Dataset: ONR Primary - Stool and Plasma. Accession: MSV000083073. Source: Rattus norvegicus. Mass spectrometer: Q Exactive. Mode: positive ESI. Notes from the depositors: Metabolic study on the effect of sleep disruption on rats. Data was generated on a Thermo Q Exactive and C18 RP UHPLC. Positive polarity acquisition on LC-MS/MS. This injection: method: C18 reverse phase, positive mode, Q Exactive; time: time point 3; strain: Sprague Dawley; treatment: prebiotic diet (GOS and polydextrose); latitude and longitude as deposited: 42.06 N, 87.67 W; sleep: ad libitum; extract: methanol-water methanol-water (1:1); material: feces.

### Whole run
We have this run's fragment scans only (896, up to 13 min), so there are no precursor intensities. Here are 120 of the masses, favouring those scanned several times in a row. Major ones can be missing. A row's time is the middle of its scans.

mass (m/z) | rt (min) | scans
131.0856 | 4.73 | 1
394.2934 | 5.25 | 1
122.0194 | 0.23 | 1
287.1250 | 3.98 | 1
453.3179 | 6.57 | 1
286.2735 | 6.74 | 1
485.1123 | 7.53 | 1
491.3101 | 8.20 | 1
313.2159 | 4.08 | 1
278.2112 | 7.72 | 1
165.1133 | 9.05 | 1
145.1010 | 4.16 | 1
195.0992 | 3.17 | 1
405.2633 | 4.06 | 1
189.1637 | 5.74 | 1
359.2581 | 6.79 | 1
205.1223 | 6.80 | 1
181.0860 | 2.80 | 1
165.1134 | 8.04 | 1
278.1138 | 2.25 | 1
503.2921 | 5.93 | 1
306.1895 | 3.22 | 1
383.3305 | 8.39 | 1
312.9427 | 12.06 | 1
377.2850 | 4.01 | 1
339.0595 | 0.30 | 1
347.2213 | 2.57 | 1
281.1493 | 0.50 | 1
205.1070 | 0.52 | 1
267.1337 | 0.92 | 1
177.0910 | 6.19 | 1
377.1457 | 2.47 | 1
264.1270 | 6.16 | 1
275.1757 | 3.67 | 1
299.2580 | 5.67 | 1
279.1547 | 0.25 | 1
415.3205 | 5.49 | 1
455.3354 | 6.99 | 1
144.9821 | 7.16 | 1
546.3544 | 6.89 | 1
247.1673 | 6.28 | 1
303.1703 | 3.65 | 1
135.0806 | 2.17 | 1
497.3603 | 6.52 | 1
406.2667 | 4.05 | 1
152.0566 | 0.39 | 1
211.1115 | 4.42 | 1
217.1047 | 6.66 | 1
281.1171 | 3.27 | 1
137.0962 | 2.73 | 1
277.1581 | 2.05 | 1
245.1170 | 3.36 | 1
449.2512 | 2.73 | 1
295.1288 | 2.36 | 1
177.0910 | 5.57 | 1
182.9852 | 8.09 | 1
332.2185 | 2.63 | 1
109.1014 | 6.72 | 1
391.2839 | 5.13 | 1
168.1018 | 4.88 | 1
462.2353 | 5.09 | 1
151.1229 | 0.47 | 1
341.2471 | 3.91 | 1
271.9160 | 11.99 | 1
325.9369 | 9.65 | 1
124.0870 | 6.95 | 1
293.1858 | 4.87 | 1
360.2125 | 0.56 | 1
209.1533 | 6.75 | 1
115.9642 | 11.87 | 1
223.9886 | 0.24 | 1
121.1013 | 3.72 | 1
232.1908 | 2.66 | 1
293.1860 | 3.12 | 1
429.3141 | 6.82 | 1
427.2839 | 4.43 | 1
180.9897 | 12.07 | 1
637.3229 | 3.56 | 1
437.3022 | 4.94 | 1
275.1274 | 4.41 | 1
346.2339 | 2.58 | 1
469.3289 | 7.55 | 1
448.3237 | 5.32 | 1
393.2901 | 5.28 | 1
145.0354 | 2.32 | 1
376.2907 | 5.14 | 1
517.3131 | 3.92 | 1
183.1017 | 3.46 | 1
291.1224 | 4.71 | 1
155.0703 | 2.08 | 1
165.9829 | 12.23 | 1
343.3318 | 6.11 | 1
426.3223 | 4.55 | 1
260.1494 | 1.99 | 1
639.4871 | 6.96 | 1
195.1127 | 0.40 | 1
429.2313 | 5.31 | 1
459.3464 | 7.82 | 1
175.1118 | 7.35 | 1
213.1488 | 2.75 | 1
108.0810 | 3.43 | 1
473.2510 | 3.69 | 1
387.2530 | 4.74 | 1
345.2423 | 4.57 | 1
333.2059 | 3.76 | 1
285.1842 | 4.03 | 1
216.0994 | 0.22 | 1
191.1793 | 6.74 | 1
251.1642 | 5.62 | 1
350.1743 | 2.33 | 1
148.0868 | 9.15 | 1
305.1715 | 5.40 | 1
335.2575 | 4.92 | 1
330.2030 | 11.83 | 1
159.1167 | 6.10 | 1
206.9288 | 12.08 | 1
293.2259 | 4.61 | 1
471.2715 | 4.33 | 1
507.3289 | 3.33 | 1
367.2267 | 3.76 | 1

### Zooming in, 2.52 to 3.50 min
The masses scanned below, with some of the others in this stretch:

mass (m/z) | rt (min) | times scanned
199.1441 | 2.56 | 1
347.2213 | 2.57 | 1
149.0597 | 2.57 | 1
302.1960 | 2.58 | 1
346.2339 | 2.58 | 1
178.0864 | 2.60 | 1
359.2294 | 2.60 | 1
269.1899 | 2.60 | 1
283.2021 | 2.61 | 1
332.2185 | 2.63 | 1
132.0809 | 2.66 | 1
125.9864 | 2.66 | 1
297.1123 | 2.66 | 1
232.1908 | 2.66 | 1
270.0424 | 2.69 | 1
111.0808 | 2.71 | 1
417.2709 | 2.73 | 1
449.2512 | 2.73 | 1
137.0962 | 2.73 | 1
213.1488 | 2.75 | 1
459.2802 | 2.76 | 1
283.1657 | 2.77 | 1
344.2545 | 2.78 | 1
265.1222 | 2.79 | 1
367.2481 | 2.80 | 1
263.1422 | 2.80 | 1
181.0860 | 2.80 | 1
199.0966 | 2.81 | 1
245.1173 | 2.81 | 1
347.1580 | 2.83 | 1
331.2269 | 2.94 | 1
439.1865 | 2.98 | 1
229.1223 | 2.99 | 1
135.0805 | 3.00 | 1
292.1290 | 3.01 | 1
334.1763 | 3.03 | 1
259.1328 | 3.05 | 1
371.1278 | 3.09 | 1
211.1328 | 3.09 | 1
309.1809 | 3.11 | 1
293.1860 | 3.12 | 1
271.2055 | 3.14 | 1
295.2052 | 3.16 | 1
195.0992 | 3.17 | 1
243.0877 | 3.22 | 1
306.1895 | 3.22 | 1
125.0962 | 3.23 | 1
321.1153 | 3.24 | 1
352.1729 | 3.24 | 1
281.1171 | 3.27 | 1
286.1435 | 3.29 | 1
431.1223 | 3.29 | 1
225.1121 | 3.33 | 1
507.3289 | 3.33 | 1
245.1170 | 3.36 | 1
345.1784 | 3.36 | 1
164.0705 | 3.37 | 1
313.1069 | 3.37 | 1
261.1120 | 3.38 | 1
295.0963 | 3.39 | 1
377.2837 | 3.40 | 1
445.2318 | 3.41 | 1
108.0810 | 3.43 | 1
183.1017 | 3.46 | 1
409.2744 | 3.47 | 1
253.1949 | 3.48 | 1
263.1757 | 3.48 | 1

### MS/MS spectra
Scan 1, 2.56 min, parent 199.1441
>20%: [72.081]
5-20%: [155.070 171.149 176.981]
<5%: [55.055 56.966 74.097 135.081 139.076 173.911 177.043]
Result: Ion formula C10H19N2O2+; adduct and structure open.
Assigned peaks:
  171.149 = C9H19N2O+
  74.097 = C4H12N+
  72.081 = C4H10N+
  55.055 = C4H7+
Possible structures (probability):
  3,6-Diisopropylpiperazine-2,5-dione, CC(C)C1NC(=O)C(C(C)C)NC1=O as [M+H]+, p=18%
  3-propan-2-yl-6-propylpiperazine-2,5-dione, CCCC1NC(=O)C(C(C)C)NC1=O as [M+H]+, p=4%
  Valylvaline, CC(C)C(N)C(=O)NC(C(=O)O)C(C)C as [M+H-H2O]+, p=4%
  other, p=74%

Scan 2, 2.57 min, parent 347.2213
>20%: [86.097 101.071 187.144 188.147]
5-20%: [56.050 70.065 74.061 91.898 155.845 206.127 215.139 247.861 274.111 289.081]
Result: By mass alone: 101.071 C4H9N2O+, 86.097 C5H12N+, 70.065 C4H8N+. Possible markers: 86.097 (leucine or isoleucine immonium). No confident formula. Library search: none.

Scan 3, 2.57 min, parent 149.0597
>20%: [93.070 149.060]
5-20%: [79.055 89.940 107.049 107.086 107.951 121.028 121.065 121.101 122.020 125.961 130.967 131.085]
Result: Ion formula C9H9O2+; adduct and structure open. Possibly formed in the source.

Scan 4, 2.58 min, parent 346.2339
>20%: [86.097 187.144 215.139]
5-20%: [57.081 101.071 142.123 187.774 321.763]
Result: [M+H]+ of C16H31N3O5; a weak lead is Thr-Ile-Leu, CCC(C)C(NC(=O)C(N)C(C)O)C(=O)NC(CC(C)C)C(=O)O or something close to it. Class: Polypeptides.
Assigned peaks:
  215.139 = C10H19N2O3+
  187.144 = C9H19N2O2+
  142.123 = C8H16NO+
  101.071 = C4H9N2O+
  86.097 = C5H12N+
Possible structures for C16H31N3O5 [M+H]+ (probability):
  Thr-Ile-Leu, CCC(C)C(NC(=O)C(N)C(C)O)C(=O)NC(CC(C)C)C(=O)O, p=9%
  Thr-Ile-Ile, CCC(C)C(NC(=O)C(NC(=O)C(N)C(C)O)C(C)CC)C(=O)O, p=5%
  Thr-Leu-Leu, CC(C)CC(NC(=O)C(CC(C)C)NC(=O)C(N)C(C)O)C(=O)O, p=5%
  Thr-Leu-Ile, CCC(C)C(NC(=O)C(CC(C)C)NC(=O)C(N)C(C)O)C(=O)O, p=4%
  other, p=77%

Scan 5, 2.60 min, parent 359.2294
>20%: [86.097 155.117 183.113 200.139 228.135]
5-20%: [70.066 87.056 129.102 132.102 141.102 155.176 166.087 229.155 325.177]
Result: [M+H]+ of C16H30N4O5; a weak lead is Asn-Leu-Ile, CCC(C)C(NC(=O)C(CC(C)C)NC(=O)C(N)CC(N)=O)C(=O)O or something close to it. Class: Polypeptides.
Assigned peaks:
  229.155 = C11H21N2O3+
  228.135 = C10H18N3O3+
  200.139 = C9H18N3O2+
  183.113 = C9H15N2O2+
  166.087 = C9H12NO2+
  155.117 = C8H15N2O+
  141.102 = C7H13N2O+
  132.102 = C6H14NO2+
  129.102 = C6H13N2O+
  87.056 = C3H7N2O+
  86.097 = C5H12N+
  70.066 = C4H8N+

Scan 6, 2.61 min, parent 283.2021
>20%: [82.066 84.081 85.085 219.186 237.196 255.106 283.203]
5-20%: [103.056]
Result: Ion formula C15H27N2O3+; adduct and structure open. Class: Carboxylic acids and derivatives.
Assigned peaks:
  283.203 = C15H27N2O3+ (precursor)
  237.196 = C14H25N2O+
  219.186 = C14H23N2+
  84.081 = C5H10N+
  82.066 = C5H8N+

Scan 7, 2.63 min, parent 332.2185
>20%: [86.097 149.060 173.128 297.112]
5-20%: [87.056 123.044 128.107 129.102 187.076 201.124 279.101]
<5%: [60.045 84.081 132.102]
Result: [M+H]+ of C15H29N3O5; a weak lead is Ser-Ile-Ile, CCC(C)C(NC(=O)C(NC(=O)C(N)CO)C(C)CC)C(=O)O or something close to it. Class: Carboxylic acids and derivatives.
Assigned peaks:
  201.124 = C9H17N2O3+
  173.128 = C8H17N2O2+
  149.060 = C9H9O2+
  132.102 = C6H14NO2+
  129.102 = C6H13N2O+
  128.107 = C7H14NO+
  123.044 = C7H7O2+
  87.056 = C3H7N2O+
  86.097 = C5H12N+
  84.081 = C5H10N+
  60.045 = C2H6NO+
Possible structures for C15H29N3O5 [M+H]+ (probability):
  Ser-Ile-Ile, CCC(C)C(NC(=O)C(NC(=O)C(N)CO)C(C)CC)C(=O)O, p=9%
  Ser-Leu-Leu, CC(C)CC(NC(=O)C(CC(C)C)NC(=O)C(N)CO)C(=O)O, p=4%
  Ser-Ile-Leu, CCC(C)C(NC(=O)C(N)CO)C(=O)NC(CC(C)C)C(=O)O, p=3%
  other, p=84%

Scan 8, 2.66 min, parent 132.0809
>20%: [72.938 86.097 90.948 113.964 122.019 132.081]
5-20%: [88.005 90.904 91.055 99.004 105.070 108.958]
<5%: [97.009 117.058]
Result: Tentative composition C9H10N+. Some main peaks are unassigned, so the spectrum may be mixed.

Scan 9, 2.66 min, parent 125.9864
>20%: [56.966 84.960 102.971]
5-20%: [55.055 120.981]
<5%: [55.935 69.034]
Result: Reads as calcium adduct ion (CaC3H4NO2+).

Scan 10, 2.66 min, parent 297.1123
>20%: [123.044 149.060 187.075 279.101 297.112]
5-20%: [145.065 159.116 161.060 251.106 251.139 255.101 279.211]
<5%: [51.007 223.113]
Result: Likely formula C18H16O4 ([M+H]+, ion C18H17O4+).
Assigned peaks:
  297.112 = C18H17O4+ (precursor)
  255.101 = C16H15O3+
  251.106 = C17H15O2+
  223.113 = C16H15O+
  187.075 = C12H11O2+
  161.060 = C10H9O2+
  149.060 = C9H9O2+
  145.065 = C10H9O+
  123.044 = C7H7O2+
Possible structures (probability):
  Oc1cc(O)cc(C=CC=CC=Cc2cc(O)cc(O)c2)c1 as [M+H]+, p=30%
  4'-Hydroxyenterolactone, O=C1OCC(Cc2ccc(O)c(O)c2)C1Cc1cccc(O)c1 as [M+H-H2O]+, p=4%
  other, p=66%

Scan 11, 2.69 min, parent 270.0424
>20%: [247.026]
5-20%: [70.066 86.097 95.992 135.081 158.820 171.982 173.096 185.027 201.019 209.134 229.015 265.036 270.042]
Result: By mass alone: 135.081 C9H11O+. No confident formula. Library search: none.

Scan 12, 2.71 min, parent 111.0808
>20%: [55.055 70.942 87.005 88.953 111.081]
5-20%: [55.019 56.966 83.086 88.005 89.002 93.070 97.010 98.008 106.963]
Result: Ion formula C7H11O+; adduct and structure open. Some main peaks are unassigned, so the spectrum may be mixed.

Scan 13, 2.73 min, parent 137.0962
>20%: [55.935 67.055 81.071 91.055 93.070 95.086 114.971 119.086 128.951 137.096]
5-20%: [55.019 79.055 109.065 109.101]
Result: Ion formula C9H13O+; adduct and structure open.
Assigned peaks:
  137.096 = C9H13O+ (precursor)
  119.086 = C9H11+
  109.101 = C8H13+
  109.065 = C7H9O+
  95.086 = C7H11+
  93.070 = C7H9+
  91.055 = C7H7+
  81.071 = C6H9+
  79.055 = C6H7+
  67.055 = C5H7+
  55.019 = C3H3O+

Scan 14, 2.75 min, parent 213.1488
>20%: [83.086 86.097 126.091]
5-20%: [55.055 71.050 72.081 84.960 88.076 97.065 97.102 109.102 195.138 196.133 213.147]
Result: Mass differences fit H2O to 195.138. By mass alone: 109.102 C8H13+, 97.102 C7H13+, 97.065 C6H9O+. No confident formula. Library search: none.

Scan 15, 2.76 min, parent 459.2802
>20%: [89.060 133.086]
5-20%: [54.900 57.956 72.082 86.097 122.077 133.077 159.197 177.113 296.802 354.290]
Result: By mass alone: 133.086 C6H13O3+, 89.060 C4H9O2+. Possible markers: 133.086 (polyethylene glycol unit), 89.060 (polyethylene glycol unit). No confident formula. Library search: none.

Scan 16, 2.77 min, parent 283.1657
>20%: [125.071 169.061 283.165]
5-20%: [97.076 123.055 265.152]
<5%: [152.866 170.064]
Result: Ranked ion formulas (unconfirmed): C14H23N2O4+ 0.67. If right, neutral C14H22N2O4, [M+H]+. Assuming C14H23N2O4+: peaks explained: 169.061 C7H9N2O3+, 125.071 C6H9N2O+, 123.055 C6H7N2O+, 97.076 C5H9N2+. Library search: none.

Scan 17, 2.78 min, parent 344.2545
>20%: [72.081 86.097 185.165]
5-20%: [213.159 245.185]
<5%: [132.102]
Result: Likely formula C17H33N3O4 ([M+H]+, ion C17H34N3O4+). Class: Polypeptides.
Assigned peaks:
  245.185 = C12H25N2O3+
  213.159 = C11H21N2O2+
  185.165 = C10H21N2O+
  86.097 = C5H12N+
  72.081 = C4H10N+
Possible structures for C17H33N3O4 [M+H]+ (probability):
  Val-Ile-Ile, CCC(C)C(NC(=O)C(NC(=O)C(N)C(C)C)C(C)CC)C(=O)O, p=6%
  Val-Ile-Leu, CCC(C)C(NC(=O)C(N)C(C)C)C(=O)NC(CC(C)C)C(=O)O, p=4%
  Val-Leu-Ile, CCC(C)C(NC(=O)C(CC(C)C)NC(=O)C(N)C(C)C)C(=O)O, p=3%
  other, p=87%

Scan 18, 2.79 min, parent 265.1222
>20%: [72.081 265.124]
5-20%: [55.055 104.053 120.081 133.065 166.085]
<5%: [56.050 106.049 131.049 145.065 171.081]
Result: Ion formula C18H17O2+; adduct and structure open. A better scan would help confirm this. Some main peaks are unassigned, so the spectrum may be mixed.

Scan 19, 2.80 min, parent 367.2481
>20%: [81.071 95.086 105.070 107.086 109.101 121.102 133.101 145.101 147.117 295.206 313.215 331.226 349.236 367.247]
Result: By mass alone: 147.117 C11H15+, 145.101 C11H13+, 133.101 C10H13+, 121.102 C9H13+, 109.101 C8H13+, 107.086 C8H11+, 105.070 C8H9+, 95.086 C7H11+. No confident formula. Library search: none.

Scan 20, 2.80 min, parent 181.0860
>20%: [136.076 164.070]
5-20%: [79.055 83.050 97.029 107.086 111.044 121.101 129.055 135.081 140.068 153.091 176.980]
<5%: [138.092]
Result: Tentative composition C10H13O3+. Some main peaks are unassigned, so the spectrum may be mixed.

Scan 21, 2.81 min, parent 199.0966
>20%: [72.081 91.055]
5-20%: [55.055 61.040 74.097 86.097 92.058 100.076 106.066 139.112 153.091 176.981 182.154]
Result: By mass alone: 139.112 C9H15O+, 106.066 C7H8N+, 91.055 C7H7+. Possible markers: 91.055 (benzyl or tropylium). No confident formula. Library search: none.

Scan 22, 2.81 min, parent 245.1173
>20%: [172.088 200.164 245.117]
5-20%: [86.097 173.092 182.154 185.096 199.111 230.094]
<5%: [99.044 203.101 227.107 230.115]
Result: Likely formula C15H16O3 ([M+H]+, ion C15H17O3+).
Assigned peaks:
  245.117 = C15H17O3+ (precursor)
  199.111 = C14H15O+
  185.096 = C13H13O+
  172.088 = C12H12O+•

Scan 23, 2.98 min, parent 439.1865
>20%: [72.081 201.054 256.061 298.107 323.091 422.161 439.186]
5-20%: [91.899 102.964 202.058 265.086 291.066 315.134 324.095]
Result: Tentative composition C24H27N2O6+.
Assigned peaks:
  439.186 = C24H27N2O6+ (precursor)
  422.161 = C24H24NO6+
  323.091 = C19H15O5+
  315.134 = C17H19N2O4+
  298.107 = C17H16NO4+
  291.066 = C18H11O4+
  265.086 = C17H13O3+
  256.061 = C14H10NO4+
  201.054 = C12H9O3+
  72.081 = C4H10N+

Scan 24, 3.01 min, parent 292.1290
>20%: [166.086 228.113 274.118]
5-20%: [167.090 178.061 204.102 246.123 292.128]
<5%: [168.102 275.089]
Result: Likely formula C14H17N3O4 ([M+H]+, ion C14H18N3O4+).
Assigned peaks:
  292.128 = C14H18N3O4+ (precursor)
  274.118 = C14H16N3O3+
  246.123 = C13H16N3O2+
  228.113 = C13H14N3O+
  204.102 = C12H14NO2+
  178.061 = C8H8N3O2+
  168.102 = C9H14NO2+
  166.086 = C9H12NO2+

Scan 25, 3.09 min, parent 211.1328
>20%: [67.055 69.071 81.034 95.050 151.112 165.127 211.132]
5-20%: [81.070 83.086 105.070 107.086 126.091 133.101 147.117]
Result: Ion formula C12H19O3+; adduct and structure open.
Assigned peaks:
  211.132 = C12H19O3+ (precursor)
  165.127 = C11H17O+
  151.112 = C10H15O+
  147.117 = C11H15+
  133.101 = C10H13+
  107.086 = C8H11+
  105.070 = C8H9+
  95.050 = C6H7O+
  83.086 = C6H11+
  81.070 = C6H9+
  81.034 = C5H5O+
  69.071 = C5H9+
  67.055 = C5H7+

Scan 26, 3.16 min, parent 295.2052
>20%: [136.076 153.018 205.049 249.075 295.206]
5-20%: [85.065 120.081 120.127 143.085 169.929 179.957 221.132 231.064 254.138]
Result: By mass alone: 85.065 C5H9O+. No confident formula. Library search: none.

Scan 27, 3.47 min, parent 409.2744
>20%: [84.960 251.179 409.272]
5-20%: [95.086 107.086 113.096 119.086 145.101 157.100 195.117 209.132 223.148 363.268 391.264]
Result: Ion formula C27H37O3+; adduct and structure open.
Assigned peaks:
  409.272 = C27H37O3+ (precursor)
  391.264 = C27H35O2+
  363.268 = C26H35O+
  251.179 = C19H23+
  223.148 = C17H19+
  209.132 = C16H17+
  195.117 = C15H15+
  157.100 = C12H13+
  145.101 = C11H13+
  119.086 = C9H11+
  113.096 = C7H13O+
  107.086 = C8H11+
  95.086 = C7H11+

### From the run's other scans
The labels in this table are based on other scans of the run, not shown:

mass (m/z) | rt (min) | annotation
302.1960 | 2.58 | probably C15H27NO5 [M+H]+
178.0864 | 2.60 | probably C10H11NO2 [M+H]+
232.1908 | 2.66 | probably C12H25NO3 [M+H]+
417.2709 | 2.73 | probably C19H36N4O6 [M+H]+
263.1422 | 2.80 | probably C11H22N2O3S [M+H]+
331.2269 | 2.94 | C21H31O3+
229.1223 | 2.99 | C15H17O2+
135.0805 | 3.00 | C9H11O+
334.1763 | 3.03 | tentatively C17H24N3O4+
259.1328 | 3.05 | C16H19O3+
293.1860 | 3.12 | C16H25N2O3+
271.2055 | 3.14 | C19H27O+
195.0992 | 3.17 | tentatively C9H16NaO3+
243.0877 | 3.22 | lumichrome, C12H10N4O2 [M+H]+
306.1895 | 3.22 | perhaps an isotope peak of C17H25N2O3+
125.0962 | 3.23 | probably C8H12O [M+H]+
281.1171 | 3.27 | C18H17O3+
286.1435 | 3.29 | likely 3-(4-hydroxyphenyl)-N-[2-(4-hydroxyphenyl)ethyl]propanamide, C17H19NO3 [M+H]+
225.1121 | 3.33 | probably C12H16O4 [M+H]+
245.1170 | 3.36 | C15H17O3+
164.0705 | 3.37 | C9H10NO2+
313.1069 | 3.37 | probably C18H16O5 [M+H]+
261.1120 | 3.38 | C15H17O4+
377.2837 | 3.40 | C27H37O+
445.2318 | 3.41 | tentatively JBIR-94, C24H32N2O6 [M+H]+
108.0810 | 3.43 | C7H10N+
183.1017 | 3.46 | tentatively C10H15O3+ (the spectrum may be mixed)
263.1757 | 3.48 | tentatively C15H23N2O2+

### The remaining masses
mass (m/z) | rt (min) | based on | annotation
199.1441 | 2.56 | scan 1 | C10H19N2O2+
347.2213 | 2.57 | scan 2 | unknown
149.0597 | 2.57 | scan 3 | probably C9H9O2+
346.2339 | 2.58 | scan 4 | tentatively Thr-Ile-Leu or an isomer, C16H31N3O5 [M+H]+
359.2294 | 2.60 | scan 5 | tentatively Asn-Leu-Ile or an isomer, C16H30N4O5 [M+H]+
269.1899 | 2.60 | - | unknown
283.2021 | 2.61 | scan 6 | C15H27N2O3+
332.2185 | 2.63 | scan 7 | tentatively Ser-Ile-Ile or an isomer, C15H29N3O5 [M+H]+
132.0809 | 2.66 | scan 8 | tentatively C9H10N+ (the spectrum may be mixed)
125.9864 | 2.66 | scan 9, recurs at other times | probably a calcium adduct ion (perhaps background, or a peak's tail)
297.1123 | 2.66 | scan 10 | probably C18H16O4 [M+H]+
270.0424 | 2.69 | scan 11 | unknown
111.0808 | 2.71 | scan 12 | probably C7H11O+ (the spectrum may be mixed)
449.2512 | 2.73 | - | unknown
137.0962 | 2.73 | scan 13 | C9H13O+
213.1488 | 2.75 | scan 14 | unknown
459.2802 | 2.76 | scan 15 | unknown
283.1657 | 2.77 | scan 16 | unknown
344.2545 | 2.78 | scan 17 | probably C17H33N3O4 [M+H]+
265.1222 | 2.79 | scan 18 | probably C18H17O2+ (the spectrum may be mixed)
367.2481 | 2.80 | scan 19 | unknown
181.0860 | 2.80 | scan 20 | tentatively C10H13O3+ (the spectrum may be mixed)
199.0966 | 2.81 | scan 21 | unknown
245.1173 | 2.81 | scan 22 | probably C15H16O3 [M+H]+
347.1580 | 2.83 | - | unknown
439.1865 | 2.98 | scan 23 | tentatively C24H27N2O6+
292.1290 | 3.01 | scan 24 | probably C14H17N3O4 [M+H]+
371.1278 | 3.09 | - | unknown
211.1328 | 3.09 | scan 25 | C12H19O3+
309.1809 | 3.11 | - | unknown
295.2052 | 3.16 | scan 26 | unknown
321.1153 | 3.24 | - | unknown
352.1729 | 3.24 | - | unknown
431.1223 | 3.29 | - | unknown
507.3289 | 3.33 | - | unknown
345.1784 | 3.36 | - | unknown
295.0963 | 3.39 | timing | probably [M+H-H2O]+ of the molecule that gives 313.1069 (C18H16O5)
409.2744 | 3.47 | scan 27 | C27H37O3+
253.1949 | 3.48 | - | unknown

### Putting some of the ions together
- At 3.37 min, 2 masses probably come from one molecule, C18H16O5: 313.1069 [M+H]+ and 295.0963 [M+H-H2O]+.